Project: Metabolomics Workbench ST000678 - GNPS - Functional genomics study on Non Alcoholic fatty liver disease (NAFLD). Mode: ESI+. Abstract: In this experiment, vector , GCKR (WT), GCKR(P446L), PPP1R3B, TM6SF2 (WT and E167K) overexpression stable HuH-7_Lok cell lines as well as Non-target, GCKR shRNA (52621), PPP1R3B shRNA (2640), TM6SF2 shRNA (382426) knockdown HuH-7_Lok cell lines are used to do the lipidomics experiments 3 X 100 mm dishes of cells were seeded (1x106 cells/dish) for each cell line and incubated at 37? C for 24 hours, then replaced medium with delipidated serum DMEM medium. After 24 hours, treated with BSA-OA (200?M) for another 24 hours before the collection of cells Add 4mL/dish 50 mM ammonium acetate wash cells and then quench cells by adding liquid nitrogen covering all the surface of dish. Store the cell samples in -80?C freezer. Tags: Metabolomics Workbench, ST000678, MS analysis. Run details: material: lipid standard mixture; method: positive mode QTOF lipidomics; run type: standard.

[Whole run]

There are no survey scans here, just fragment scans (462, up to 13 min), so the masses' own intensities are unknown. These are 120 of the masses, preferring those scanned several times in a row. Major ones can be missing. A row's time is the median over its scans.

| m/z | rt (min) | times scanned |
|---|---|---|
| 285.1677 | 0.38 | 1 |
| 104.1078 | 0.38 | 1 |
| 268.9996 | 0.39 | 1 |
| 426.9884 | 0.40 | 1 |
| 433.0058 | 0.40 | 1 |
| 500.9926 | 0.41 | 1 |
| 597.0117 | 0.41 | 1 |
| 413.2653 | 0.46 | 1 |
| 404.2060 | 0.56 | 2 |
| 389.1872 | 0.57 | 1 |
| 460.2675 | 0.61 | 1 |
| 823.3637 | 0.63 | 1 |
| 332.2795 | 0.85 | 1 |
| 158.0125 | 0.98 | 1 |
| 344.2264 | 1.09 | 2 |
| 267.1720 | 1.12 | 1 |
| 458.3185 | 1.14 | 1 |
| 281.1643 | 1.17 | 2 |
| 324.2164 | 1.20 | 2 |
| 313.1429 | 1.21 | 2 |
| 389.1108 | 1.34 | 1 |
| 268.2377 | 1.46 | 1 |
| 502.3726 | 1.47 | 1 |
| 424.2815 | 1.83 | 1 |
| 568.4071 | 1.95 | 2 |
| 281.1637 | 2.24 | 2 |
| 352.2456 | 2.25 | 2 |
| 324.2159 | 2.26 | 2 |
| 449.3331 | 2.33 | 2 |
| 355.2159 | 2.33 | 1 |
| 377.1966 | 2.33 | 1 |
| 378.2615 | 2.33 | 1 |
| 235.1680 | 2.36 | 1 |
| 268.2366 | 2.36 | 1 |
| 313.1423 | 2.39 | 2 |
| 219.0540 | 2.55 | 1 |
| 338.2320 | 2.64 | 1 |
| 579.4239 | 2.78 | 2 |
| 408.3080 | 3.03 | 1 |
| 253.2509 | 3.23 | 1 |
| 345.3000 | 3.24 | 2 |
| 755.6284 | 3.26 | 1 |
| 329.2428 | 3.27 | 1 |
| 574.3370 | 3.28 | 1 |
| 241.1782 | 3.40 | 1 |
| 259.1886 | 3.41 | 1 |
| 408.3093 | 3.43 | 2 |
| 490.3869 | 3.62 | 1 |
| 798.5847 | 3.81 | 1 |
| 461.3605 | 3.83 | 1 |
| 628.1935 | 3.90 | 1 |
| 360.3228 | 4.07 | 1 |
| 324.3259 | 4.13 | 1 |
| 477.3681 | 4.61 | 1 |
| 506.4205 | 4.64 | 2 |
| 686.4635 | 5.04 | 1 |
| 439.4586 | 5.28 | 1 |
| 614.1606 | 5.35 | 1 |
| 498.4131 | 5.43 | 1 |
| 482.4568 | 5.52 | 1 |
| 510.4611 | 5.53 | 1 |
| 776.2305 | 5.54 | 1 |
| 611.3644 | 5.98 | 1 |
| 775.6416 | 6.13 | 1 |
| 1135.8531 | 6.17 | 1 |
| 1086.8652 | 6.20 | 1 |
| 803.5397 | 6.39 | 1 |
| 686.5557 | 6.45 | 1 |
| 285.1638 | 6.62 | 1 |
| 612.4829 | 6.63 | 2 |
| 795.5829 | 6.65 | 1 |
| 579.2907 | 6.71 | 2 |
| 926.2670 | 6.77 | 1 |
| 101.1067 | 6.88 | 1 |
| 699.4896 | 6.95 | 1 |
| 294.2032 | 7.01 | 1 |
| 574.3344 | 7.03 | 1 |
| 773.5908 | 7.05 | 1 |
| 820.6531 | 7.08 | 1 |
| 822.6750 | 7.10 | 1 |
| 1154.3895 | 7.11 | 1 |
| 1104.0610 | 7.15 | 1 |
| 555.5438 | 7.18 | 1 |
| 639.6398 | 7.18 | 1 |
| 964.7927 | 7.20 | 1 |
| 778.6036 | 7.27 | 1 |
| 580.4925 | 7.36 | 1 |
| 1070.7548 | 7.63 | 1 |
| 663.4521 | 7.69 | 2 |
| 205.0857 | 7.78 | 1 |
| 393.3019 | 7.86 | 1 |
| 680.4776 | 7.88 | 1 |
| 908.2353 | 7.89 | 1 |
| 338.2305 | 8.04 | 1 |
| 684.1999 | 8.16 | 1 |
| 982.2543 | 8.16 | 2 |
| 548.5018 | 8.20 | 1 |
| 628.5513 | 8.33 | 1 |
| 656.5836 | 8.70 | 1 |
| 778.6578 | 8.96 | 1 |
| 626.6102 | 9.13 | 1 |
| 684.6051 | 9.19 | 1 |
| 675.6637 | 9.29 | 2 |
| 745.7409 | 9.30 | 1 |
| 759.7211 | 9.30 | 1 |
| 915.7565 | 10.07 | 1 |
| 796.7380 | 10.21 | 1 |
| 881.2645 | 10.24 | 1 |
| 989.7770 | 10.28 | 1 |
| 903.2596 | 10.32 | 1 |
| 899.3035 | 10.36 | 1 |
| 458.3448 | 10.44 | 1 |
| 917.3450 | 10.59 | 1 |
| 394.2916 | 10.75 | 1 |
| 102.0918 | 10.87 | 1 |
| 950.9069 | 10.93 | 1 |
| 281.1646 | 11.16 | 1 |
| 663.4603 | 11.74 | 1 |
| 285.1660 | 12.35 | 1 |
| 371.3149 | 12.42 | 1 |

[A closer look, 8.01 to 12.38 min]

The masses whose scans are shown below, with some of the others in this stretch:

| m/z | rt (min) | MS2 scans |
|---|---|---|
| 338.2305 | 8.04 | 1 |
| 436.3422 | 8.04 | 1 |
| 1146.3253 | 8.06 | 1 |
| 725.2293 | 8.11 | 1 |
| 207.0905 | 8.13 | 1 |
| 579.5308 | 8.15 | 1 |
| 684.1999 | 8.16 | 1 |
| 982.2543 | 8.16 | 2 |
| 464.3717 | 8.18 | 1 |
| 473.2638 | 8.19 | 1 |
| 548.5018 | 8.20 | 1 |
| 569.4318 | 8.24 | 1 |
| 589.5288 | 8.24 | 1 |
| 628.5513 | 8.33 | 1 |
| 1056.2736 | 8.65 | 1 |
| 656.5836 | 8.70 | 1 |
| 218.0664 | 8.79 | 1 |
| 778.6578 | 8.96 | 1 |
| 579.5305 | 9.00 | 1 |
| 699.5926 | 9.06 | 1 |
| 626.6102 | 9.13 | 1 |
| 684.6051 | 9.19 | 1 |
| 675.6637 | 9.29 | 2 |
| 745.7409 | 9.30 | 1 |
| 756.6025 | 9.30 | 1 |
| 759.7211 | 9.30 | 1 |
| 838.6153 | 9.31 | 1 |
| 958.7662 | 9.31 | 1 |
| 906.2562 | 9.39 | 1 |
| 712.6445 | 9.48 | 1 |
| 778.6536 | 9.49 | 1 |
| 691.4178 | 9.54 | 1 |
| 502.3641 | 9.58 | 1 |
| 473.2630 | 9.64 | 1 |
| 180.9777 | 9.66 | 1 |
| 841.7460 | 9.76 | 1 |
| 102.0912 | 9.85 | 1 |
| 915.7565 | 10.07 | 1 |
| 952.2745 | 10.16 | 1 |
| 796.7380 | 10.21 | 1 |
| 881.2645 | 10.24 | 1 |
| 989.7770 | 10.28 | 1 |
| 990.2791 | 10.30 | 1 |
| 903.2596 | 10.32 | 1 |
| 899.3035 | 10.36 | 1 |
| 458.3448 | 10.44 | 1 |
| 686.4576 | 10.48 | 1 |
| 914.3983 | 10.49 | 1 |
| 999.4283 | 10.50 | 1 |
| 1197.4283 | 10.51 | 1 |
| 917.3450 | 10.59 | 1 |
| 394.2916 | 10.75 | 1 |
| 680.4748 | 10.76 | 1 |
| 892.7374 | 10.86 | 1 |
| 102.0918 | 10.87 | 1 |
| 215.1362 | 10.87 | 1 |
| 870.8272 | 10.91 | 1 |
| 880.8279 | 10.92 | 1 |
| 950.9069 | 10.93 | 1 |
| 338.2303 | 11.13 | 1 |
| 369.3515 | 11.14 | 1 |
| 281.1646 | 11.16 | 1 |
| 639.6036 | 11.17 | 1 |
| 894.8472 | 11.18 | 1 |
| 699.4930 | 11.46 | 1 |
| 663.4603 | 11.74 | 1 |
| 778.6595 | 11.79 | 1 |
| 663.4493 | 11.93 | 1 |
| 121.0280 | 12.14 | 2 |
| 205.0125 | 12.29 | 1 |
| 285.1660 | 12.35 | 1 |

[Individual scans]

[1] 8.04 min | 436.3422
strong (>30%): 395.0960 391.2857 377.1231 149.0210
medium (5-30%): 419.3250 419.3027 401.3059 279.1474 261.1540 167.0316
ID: Precursor loses C2H7N to 391.2857. No confident formula. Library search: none.

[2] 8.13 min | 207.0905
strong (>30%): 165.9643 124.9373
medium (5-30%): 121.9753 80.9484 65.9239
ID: Reads as inorganic or metal-containing ion.

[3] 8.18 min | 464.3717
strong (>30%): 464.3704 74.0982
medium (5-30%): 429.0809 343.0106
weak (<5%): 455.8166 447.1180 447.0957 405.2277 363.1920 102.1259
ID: Best ion formula, uncertain: C28H50NO4+. This scan alone may not settle the call.

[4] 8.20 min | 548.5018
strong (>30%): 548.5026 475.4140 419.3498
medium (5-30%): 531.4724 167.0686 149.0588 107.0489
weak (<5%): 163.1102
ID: Composition C35H66NO3+; not identified further. Likely class: Fatty Acyls.
Assigned peaks:
  107.0489 C7H7O+
  149.0588 C9H9O2+
  419.3498 C27H47O3+
  475.4140 C31H55O3+
  548.5026 precursor

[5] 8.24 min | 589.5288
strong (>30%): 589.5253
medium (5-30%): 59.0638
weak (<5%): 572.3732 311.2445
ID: Composition C37H69N2O3+; not identified further. This ion alone may not settle the call.

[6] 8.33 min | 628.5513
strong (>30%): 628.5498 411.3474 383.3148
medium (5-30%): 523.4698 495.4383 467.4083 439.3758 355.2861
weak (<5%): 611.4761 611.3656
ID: triacylglycerol; TG 34:0; C37H70O6; [M+NH4]+.
Assigned peaks:
  383.3148 C23H43O4+
  411.3474 C25H47O4+
  439.3758 C27H51O4+
  467.4083 C29H55O4+
  495.4383 C31H59O4+
  523.4698 C33H63O4+
  628.5498 precursor

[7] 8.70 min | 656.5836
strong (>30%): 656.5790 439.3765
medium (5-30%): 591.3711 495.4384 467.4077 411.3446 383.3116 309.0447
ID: triacylglycerol; TG 36:0; C39H74O6; [M+NH4]+.
Assigned peaks:
  411.3446 C25H47O4+
  439.3765 C27H51O4+
  467.4077 C29H55O4+
  495.4384 C31H59O4+
  656.5790 precursor

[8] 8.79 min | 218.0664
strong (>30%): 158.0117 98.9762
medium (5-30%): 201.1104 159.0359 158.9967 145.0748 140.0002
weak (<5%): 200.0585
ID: Reads as calcium adduct ion (CaC5H17NO4Na+).

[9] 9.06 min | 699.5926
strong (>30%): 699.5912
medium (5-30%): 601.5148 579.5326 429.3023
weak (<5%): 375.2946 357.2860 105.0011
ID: Reads as inorganic or metal-containing ion.

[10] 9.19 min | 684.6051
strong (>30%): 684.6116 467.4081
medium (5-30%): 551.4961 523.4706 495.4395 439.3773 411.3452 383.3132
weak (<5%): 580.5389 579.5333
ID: Ranked ion formulas (unconfirmed): C41H83NO4P+ 0.46. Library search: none.

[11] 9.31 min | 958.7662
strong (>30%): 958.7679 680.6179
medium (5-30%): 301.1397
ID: Best ion formula, uncertain: C56H105NNaO9+. This ion alone may not settle the call.
Assigned peaks:
  301.1397 C16H22NaO4+
  958.7679 precursor

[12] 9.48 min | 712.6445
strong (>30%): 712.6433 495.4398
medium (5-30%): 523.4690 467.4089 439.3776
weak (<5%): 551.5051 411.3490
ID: Level 3: TG 40:0 | C43H82O6 | [M+NH4]+.
Assigned peaks:
  439.3776 C27H51O4+
  467.4089 C29H55O4+
  495.4398 C31H59O4+
  523.4690 C33H63O4+
  551.5051 C35H67O4+
  712.6433 precursor

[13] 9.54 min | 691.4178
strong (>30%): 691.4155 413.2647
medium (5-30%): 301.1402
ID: Composition C40H60NaO8+; not identified further.
Assigned peaks:
  301.1402 C16H22NaO4+
  413.2647 C24H38NaO4+
  691.4155 precursor

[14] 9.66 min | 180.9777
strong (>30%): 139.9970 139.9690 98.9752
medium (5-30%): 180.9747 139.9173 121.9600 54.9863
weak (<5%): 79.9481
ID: Reads as inorganic or metal-containing ion.

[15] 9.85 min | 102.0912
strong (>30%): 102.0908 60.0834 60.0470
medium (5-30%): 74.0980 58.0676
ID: Best ion formula, uncertain: C5H12NO+.

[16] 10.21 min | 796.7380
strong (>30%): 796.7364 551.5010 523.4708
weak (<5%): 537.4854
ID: triacylglycerol; TG 46:0; C49H94O6; [M+NH4]+.
Assigned peaks:
  523.4708 C33H63O4+
  537.4854 C34H65O4+
  551.5010 C35H67O4+
  796.7364 precursor

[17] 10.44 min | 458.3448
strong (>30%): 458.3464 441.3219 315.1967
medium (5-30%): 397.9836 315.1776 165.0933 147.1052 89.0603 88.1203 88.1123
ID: Low-mass fragments fit 89.0603 C4H9O2+, 88.1123 C5H14N+. Possible markers: 89.0603 (polyethylene glycol unit). No confident formula. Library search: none.

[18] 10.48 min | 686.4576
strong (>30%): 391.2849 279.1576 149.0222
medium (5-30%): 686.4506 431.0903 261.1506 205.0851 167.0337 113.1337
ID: Ranked ion formulas (unconfirmed): C33H69NO11P+ 0.10. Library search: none.

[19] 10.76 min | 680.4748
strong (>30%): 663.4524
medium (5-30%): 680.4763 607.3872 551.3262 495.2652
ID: [M+NH4]+ of C42H63O4P; probably Tris(2,4-di-tert-butylphenyl)phosphate, CC(C)(C)c1ccc(OP(=O)(Oc2ccc(C(C)(C)C)cc2C(C)(C)C)Oc2ccc(C(C)(C)C)cc2C(C)(C)C)c(C(C)(C)C)c1 or a near isomer. Likely class: Organic phosphoric acids and derivatives.
Ranked candidates for C42H63O4P [M+NH4]+:
  Tris(2,4-di-tert-butylphenyl)phosphate, CC(C)(C)c1ccc(OP(=O)(Oc2ccc(C(C)(C)C)cc2C(C)(C)C)Oc2ccc(C(C)(C)C)cc2C(C)(C)C)c(C(C)(C)C)c1 0.36
  tris(3,5-ditert-butylphenyl) phosphate, CC(C)(C)c1cc(OP(=O)(Oc2cc(C(C)(C)C)cc(C(C)(C)C)c2)Oc2cc(C(C)(C)C)cc(C(C)(C)C)c2)cc(C(C)(C)C)c1 0.04
  none of these 0.60
Assigned peaks:
  495.2652 C30H40O4P+
  551.3262 C34H48O4P+
  607.3872 C38H56O4P+
  663.4524 C42H64O4P+
  680.4763 precursor

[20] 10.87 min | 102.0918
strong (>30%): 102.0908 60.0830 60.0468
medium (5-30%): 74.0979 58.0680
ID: Best ion formula, uncertain: C5H12NO+.

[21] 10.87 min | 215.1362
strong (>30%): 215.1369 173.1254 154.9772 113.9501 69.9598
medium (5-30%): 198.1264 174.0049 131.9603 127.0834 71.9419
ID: Precursor loses C2H2O to 173.1254. No confident formula. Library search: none.

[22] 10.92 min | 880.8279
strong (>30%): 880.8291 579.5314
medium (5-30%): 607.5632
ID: C55H110NO6+; most likely C55H106O6 as [M+NH4]+. No structure assigned. Likely class: Glycerolipids.
Assigned peaks:
  579.5314 C37H71O4+
  607.5632 C39H75O4+
  880.8291 precursor

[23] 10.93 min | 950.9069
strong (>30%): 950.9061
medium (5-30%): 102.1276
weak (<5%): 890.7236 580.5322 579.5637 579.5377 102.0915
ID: Best ion formula, uncertain: C60H120NO6+.
Assigned peaks:
  580.5322 C36H70NO4+
  950.9061 precursor

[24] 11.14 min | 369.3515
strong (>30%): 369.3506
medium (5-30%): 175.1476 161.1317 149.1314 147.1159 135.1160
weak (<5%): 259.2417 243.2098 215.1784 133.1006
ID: Composition C27H45+; not identified further. Likely class: Steroids and steroid derivatives.
Assigned peaks:
  133.1006 C10H13+
  135.1160 C10H15+
  147.1159 C11H15+
  149.1314 C11H17+
  161.1317 C12H17+
  175.1476 C13H19+
  215.1784 C16H23+
  243.2098 C18H27+
  259.2417 C19H31+
  369.3506 precursor

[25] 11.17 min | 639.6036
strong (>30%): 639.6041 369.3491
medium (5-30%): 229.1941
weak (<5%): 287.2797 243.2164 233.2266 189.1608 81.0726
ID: [M+H]+ of C44H78O2; a weak lead is CCCCCCCCCCCCCCCCC(=O)OC1CCC2(C)C(=CCC3C2CCC2(C)C(C(C)CCCC(C)C)CCC32)C1 or something close to it.
Ranked candidates for C44H78O2 [M+H]+:
  CCCCCCCCCCCCCCCCC(=O)OC1CCC2(C)C(=CCC3C2CCC2(C)C(C(C)CCCC(C)C)CCC32)C1 0.43
  none of these 0.57
Assigned peaks:
  229.1941 C17H25+
  233.2266 C17H29+
  369.3491 C27H45+
  639.6041 precursor

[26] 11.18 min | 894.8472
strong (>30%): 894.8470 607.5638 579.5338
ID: C56H112NO6+; most likely C56H108O6 as [M+NH4]+. No structure assigned. Likely class: Glycerolipids.
Assigned peaks:
  579.5338 C37H71O4+
  607.5638 C39H75O4+
  894.8470 precursor

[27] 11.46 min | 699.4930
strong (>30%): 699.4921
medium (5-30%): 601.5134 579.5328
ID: C37H73NaO8P+; most likely C37H73O8P as [M+Na]+. No structure assigned. Likely class: Glycerophospholipids.
Assigned peaks:
  579.5328 C35H72NaO4+
  601.5134 C37H70NaO4+
  699.4921 precursor

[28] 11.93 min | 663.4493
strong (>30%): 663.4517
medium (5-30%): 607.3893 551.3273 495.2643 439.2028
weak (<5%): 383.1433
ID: C42H63O4P, seen as [M+H]+. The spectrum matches Tris(2,4-di-tert-butylphenyl)phosphate, CC(C)(C)c1ccc(OP(=O)(Oc2ccc(C(C)(C)C)cc2C(C)(C)C)Oc2ccc(C(C)(C)C)cc2C(C)(C)C)c(C(C)(C)C)c1 (MSI level 2). (Organic acids and derivatives / Organic phosphoric acids and derivatives).
Assigned peaks:
  439.2028 C26H32O4P+
  495.2643 C30H40O4P+
  551.3273 C34H48O4P+
  607.3893 C38H56O4P+
  663.4517 precursor

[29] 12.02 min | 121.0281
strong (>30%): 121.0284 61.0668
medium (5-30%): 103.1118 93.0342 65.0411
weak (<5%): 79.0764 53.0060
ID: Composition C7H5O2+; not identified further.

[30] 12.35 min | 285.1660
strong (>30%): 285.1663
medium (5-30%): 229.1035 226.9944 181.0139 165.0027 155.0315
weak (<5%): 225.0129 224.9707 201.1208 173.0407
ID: Precursor loses C4H8 to 229.1035. No confident formula. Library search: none.

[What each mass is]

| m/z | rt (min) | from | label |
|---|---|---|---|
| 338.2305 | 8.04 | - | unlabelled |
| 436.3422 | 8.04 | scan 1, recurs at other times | unlabelled (perhaps background, or a peak's tail) |
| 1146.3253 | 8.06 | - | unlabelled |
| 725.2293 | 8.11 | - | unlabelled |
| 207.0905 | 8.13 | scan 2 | probably an inorganic or metal-containing ion |
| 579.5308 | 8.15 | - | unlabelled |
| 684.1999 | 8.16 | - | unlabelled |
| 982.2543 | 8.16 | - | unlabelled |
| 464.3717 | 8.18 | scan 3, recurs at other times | tentatively C28H50NO4+ (perhaps background, or a peak's tail) |
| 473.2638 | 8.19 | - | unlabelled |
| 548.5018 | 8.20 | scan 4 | C35H66NO3+ |
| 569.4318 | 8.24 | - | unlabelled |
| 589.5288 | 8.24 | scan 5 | probably C37H69N2O3+ |
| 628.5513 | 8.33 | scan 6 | TG 34:0, C37H70O6 [M+NH4]+ |
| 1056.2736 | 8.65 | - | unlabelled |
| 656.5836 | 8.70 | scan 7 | TG 36:0, C39H74O6 [M+NH4]+ |
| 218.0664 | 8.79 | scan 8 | probably a calcium adduct ion |
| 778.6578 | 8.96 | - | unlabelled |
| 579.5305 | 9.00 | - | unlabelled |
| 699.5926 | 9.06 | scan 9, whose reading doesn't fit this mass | unlabelled |
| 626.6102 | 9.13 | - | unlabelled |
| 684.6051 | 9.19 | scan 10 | unlabelled |
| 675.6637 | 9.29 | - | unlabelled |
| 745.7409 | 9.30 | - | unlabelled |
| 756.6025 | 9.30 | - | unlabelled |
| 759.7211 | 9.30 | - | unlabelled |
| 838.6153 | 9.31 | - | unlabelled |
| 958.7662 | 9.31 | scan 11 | tentatively C56H105NNaO9+ |
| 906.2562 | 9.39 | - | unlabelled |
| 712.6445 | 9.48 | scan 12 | TG 40:0, C43H82O6 [M+NH4]+ |
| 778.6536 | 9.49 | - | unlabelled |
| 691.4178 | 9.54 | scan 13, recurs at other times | C40H60NaO8+ (perhaps background, or a peak's tail) |
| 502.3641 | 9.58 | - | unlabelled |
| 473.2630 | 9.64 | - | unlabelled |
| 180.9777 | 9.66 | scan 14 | probably an inorganic or metal-containing ion |
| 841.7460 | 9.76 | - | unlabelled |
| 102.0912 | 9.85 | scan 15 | tentatively C5H12NO+ |
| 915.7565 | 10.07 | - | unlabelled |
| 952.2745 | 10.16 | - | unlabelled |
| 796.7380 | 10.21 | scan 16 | TG 46:0, C49H94O6 [M+NH4]+ |
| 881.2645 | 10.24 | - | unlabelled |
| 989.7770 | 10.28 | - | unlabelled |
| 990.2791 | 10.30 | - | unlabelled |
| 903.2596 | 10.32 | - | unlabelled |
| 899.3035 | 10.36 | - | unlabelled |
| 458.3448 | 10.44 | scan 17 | unlabelled |
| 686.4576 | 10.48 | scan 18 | unlabelled |
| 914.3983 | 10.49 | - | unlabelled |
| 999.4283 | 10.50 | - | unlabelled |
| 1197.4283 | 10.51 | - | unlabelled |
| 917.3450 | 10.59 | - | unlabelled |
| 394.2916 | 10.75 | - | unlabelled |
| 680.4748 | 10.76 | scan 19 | likely Tris(2,4-di-tert-butylphenyl)phosphate or an isomer, C42H63O4P [M+NH4]+, usually a lab contaminant |
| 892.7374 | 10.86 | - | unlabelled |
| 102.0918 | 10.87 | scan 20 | tentatively C5H12NO+ |
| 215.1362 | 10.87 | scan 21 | unlabelled |
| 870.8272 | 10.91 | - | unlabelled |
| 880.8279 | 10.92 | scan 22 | probably C55H106O6 [M+NH4]+ |
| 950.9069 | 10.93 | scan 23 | tentatively C60H120NO6+ |
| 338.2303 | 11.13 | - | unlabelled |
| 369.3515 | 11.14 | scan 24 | C27H45+ |
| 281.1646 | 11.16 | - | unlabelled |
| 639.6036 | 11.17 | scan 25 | tentatively CCCCCCCCCCCCCCCCC(=O)OC1CCC2(C)C(=CCC3C2CCC2(C)C(C(C)CCCC(C)C)CCC32)C1 or an isomer, C44H78O2 [M+H]+, often an added standard |
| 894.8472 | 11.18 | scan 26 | probably C56H108O6 [M+NH4]+ |
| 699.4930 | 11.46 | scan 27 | probably C37H73O8P [M+Na]+ |
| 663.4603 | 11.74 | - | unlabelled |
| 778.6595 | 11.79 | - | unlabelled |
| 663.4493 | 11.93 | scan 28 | putatively Tris(2,4-di-tert-butylphenyl)phosphate, C42H63O4P [M+H]+, usually a lab contaminant |
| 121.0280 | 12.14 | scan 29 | probably C7H5O2+ |
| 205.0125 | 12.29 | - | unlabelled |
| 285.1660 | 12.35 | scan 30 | unlabelled |